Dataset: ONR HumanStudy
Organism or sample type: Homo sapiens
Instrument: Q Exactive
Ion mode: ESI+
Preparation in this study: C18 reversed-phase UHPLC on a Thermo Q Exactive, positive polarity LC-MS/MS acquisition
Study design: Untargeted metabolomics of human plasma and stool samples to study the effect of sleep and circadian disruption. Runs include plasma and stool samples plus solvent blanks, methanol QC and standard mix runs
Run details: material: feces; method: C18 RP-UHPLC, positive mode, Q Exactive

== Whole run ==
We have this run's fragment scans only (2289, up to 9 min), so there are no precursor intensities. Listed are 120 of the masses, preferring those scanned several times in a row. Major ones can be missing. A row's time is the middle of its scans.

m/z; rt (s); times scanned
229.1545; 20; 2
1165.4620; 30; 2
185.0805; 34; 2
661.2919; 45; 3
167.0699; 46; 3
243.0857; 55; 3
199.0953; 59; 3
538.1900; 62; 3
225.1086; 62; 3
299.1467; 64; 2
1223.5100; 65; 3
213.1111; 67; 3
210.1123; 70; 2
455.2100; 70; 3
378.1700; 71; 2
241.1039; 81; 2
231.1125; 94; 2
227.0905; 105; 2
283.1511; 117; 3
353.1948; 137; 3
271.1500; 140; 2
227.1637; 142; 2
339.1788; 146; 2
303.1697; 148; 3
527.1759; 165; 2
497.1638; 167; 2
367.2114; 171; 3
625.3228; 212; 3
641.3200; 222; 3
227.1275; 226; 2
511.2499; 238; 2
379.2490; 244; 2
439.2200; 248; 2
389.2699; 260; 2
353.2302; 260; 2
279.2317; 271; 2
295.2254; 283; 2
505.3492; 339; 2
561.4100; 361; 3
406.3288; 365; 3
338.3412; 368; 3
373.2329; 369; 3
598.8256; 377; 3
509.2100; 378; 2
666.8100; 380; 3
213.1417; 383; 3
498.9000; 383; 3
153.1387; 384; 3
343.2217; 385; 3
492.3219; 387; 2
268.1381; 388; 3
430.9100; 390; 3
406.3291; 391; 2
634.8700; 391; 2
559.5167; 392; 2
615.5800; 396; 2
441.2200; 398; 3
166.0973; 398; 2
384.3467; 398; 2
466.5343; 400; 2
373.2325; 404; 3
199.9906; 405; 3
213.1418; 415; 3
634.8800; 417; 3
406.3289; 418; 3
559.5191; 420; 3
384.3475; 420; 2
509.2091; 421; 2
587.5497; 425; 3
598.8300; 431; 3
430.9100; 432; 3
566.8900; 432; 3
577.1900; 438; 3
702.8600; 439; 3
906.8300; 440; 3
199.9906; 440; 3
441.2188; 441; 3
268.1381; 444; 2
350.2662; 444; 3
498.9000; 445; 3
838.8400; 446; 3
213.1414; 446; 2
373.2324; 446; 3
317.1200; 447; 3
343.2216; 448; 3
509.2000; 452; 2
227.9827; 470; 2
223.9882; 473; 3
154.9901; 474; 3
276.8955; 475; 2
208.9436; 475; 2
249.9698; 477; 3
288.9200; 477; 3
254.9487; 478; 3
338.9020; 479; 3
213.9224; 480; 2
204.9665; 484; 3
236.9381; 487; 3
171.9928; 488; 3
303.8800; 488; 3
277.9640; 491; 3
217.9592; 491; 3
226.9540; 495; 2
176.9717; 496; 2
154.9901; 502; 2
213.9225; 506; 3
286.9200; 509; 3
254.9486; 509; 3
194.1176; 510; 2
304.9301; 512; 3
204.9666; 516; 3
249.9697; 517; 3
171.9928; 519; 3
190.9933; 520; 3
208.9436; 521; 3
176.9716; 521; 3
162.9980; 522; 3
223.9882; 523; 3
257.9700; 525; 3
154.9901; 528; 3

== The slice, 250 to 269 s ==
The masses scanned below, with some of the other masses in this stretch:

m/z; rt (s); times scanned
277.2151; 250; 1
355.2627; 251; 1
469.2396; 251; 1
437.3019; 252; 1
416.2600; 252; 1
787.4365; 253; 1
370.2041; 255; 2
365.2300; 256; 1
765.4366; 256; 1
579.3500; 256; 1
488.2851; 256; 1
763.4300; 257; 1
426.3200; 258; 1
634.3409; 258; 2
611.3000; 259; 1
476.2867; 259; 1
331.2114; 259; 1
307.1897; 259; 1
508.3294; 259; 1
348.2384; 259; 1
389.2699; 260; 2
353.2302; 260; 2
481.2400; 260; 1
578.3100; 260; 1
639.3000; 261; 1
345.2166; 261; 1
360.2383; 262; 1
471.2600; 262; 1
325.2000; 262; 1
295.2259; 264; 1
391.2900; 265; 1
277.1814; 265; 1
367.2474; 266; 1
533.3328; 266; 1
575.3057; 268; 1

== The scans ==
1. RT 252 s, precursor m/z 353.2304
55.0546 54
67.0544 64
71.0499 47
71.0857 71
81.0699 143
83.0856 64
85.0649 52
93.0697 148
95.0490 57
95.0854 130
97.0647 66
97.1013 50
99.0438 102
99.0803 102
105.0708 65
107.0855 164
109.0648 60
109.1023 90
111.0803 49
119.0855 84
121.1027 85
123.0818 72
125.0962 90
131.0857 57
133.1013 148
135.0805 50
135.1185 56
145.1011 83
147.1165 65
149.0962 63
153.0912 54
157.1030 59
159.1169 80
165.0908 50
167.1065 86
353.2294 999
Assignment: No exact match. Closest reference: Sterebin A, CC(=O)C=CC1C(C)(O)C(O)C(O)C2C(C)(C)CCCC21C ([M+H]+ 311.2217), shifted by +42.0106 (+C2H2O). That gives C20H32O5 ([M+H]+). The link is tentative.

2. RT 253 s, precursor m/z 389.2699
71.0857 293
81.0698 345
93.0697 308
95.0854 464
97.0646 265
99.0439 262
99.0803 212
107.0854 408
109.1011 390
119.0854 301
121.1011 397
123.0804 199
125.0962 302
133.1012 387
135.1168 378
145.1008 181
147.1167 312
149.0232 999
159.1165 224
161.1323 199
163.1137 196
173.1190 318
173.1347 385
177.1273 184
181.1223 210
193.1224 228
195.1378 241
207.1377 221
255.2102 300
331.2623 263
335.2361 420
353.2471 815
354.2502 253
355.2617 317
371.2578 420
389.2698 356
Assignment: Mass differences fit H2O to 371.2578, 2 H2O to 353.2471. Tentative composition C24H37O4+. (p = 0.86). Likely class: Steroids and steroid derivatives.
Chance of each structure for C24H36O4 [M+H]+: 3,12-Diketocholanic acid, CC(CCC(=O)O)C1CCC2C3CCC4CC(=O)CCC4(C)C3CC(=O)C12C, p=23%; 3beta-Hydroxy-11-oxo-5beta-chol-8-en-24-oic Acid, CC(CCC(=O)O)C1CCC2C3=C(C(=O)CC21C)C1(C)CCC(O)CC1CC3, p=5%; 3,11-Dioxo-5beta-cholan-24-oic Acid, CC(CCC(=O)O)C1CCC2C3CCC4CC(=O)CCC4(C)C3C(=O)CC12C, p=3%; other, p=69%

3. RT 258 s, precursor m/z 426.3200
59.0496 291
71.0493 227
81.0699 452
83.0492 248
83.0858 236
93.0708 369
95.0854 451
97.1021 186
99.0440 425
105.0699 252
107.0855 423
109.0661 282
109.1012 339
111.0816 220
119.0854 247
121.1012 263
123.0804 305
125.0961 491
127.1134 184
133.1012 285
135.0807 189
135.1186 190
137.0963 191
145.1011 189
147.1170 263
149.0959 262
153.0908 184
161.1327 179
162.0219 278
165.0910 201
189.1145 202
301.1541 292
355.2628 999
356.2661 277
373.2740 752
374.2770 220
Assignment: Peaks explained: 373.2740 C24H37O3+, 355.2628 C24H35O2+, 81.0699 C6H9+. Composition C24H44NO5+; not identified further. (p = 0.97)

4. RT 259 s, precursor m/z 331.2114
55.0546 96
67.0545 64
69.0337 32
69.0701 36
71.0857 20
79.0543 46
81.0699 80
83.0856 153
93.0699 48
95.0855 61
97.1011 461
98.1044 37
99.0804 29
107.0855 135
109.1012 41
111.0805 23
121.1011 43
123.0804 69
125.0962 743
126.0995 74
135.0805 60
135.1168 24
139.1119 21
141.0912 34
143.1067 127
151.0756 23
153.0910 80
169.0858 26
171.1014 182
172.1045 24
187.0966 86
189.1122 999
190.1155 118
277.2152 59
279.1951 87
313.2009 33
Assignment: Likely formula C17H30O6 ([M+H]+, ion C17H31O6+). (p = 0.97).
Chance of each structure for C17H30O6 [M+H]+: O=C(O)CCCCCCCOC(=O)CCCCCCCC(=O)O (in silico), p=10%; other, p=90%

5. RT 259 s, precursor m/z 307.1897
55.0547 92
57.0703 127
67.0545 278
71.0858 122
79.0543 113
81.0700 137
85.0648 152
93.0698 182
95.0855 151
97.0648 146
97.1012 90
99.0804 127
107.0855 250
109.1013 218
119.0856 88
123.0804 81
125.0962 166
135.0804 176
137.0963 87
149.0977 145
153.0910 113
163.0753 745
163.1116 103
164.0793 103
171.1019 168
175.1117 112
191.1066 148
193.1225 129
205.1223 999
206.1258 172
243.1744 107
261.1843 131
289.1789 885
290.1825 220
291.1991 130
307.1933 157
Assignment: Fragment formulas: 289.1789 C18H25O3+, 205.1223 C13H17O2+. Composition C18H27O4+; not identified further. Possibly formed in the source. (p = 1.00)

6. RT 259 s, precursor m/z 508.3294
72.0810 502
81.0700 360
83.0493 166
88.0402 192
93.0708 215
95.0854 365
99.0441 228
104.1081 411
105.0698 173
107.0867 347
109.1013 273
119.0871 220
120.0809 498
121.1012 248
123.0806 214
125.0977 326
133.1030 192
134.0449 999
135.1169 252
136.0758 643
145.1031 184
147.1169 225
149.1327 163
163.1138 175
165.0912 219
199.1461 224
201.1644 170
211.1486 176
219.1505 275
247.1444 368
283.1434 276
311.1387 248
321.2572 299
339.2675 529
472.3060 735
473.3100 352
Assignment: Tentative composition C28H46NO7+. (p = 0.52)

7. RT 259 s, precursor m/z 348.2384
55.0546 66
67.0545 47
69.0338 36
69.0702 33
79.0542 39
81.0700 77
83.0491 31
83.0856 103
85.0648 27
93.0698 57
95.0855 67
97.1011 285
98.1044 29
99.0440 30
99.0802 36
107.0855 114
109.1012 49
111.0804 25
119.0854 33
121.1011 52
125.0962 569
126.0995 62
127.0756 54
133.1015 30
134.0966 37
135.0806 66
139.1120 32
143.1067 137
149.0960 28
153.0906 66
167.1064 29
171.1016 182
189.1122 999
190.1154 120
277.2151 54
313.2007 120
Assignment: Elutes with scan 4, and together they fit one molecule, C17H30O6, as [M+H]+ there and [M+NH4]+ here. So this ion is probably C17H34NO6+.

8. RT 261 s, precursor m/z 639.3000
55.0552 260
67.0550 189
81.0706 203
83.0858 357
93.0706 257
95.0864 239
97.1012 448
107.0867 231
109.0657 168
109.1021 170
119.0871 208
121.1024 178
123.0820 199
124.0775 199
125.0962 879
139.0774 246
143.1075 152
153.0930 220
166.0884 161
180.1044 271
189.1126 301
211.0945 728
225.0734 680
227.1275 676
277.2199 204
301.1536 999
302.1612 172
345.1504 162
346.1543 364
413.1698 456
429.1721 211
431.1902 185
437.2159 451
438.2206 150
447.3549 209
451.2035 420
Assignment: Tentative composition C30H48NaO13+. This ion alone may not settle the call. (p = 0.62)

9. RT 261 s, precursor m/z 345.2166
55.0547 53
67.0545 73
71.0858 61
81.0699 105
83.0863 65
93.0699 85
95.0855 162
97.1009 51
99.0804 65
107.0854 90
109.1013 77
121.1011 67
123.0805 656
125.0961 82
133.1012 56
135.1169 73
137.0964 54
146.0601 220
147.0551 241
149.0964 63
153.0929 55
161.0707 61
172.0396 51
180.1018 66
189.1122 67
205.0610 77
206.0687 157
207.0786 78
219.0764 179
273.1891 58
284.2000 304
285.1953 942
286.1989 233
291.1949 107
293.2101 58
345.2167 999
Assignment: Mass differences fit C2H4O2 to 285.1953. Likely formula C20H28N2O3 ([M+H]+, ion C20H29N2O3+). This scan alone may not settle the call. (p = 0.77)

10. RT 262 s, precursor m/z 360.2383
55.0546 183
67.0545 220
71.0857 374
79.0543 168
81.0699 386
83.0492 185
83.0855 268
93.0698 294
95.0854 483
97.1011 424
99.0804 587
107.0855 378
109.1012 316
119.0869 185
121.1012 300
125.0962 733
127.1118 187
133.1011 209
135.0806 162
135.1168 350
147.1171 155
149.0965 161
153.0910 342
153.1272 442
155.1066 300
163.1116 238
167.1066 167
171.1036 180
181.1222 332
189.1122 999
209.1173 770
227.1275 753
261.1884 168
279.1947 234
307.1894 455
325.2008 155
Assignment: Assigned product ions: 227.1275 C12H19O4+, 189.1122 C9H17O4+, 99.0804 C6H11O+. Likely formula C18H30O6 ([M+NH4]+, ion C18H34NO6+). (p = 0.98)

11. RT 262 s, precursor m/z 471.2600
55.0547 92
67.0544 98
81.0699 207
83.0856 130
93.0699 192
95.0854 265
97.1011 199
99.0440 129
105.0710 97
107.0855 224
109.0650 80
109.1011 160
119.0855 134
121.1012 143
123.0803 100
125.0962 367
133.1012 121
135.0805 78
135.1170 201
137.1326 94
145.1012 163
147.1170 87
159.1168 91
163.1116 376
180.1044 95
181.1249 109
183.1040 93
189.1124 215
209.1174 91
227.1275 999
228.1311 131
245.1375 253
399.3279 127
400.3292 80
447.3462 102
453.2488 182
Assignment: Mass differences fit H2O to 453.2488. Likely formula C24H38O9 ([M+H]+, ion C24H39O9+). (p = 0.82)

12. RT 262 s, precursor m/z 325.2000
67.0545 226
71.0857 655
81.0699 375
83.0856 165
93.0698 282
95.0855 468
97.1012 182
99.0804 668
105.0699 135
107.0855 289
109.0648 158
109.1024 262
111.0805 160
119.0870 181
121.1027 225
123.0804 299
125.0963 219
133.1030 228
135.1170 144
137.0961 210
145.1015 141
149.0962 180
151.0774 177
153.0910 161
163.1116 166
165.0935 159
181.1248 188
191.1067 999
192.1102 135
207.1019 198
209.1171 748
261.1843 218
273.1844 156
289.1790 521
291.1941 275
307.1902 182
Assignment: Appears at about the same time as scan 10, and the two masses fit one molecule, C18H30O6, as [M+NH4]+ there and [M+H-H2O]+ here. So this ion is probably C18H29O5+.

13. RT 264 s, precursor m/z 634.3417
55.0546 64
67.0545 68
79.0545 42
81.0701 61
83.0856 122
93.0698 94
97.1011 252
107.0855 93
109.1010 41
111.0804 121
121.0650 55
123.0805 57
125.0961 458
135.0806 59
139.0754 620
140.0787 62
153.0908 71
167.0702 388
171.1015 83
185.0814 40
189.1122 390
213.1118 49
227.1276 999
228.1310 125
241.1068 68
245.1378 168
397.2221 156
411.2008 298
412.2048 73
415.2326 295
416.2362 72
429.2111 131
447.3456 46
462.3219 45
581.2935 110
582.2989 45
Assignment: Tentative composition C30H52NO13+. (p = 0.69)

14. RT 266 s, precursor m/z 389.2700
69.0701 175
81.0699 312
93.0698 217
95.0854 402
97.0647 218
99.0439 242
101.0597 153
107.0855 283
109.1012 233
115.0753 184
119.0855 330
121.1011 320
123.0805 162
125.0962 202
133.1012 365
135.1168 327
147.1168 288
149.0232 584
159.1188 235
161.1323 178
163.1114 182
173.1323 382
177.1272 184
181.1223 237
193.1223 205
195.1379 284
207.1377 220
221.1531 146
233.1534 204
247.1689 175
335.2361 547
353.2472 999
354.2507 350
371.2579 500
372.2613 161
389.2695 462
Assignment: Composition C24H37O4+; not identified further. (p = 1.00) Likely class: Steroids and steroid derivatives.

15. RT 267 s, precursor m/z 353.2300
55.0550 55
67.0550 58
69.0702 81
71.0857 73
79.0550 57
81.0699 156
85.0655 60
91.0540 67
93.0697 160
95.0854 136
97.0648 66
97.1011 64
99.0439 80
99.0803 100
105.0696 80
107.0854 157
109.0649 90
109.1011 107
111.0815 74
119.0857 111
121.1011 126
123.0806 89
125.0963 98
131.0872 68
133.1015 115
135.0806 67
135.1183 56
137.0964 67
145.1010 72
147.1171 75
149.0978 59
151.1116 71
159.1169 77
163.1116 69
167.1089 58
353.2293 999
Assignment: Fragments: 107.0854 C8H11+, 93.0697 C7H9+. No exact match. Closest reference: Sterebin A, CC(=O)C=CC1C(C)(O)C(O)C(O)C2C(C)(C)CCCC21C ([M+H]+ 311.2217), shifted by +42.0106 (+C2H2O). Ion C20H33O5+, neutral C20H32O5. Treat the relationship as a lead only.

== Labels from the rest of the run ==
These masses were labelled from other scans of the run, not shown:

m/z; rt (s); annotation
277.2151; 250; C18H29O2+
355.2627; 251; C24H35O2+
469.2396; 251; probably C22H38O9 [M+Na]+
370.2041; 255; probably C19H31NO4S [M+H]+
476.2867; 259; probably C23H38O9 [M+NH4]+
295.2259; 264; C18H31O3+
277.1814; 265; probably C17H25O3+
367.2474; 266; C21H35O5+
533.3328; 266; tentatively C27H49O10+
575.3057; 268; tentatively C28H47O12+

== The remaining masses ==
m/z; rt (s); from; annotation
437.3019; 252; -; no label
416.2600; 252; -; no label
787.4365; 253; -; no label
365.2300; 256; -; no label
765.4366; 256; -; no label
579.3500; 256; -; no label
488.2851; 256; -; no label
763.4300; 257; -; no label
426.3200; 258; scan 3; C24H44NO5+
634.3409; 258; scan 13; tentatively C30H52NO13+
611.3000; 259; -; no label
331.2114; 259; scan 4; probably C17H30O6 [M+H]+
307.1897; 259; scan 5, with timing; probably [M+H-2H2O]+ of the molecule that gives 360.2383 (C18H30O6)
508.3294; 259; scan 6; tentatively C28H46NO7+
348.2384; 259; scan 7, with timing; probably [M+NH4]+ of the molecule that gives 331.2114 (C17H30O6)
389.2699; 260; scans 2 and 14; tentatively C24H37O4+
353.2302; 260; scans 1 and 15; probably C20H32O5 [M+H]+
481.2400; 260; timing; probably [M+Na]+ of the molecule that gives 476.2867 (C23H38O9)
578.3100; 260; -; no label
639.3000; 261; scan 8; tentatively C30H48NaO13+
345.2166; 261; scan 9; probably C20H28N2O3 [M+H]+
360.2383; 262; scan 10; probably C18H30O6 [M+NH4]+
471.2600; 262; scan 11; probably C24H38O9 [M+H]+
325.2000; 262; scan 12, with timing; probably [M+H-H2O]+ of the molecule that gives 360.2383 (C18H30O6)
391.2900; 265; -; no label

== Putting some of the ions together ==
- At 259 s, 2 masses probably come from one molecule, C23H38O9: 476.2867 [M+NH4]+ and 481.2400 [M+Na]+.
- At 259 s, 2 masses probably come from one molecule, C17H30O6: 331.2114 [M+H]+ and 348.2384 [M+NH4]+.
- At 262 s, 3 masses probably come from one molecule, C18H30O6: 360.2383 [M+NH4]+, 325.2000 [M+H-H2O]+ and 307.1897 [M+H-2H2O]+.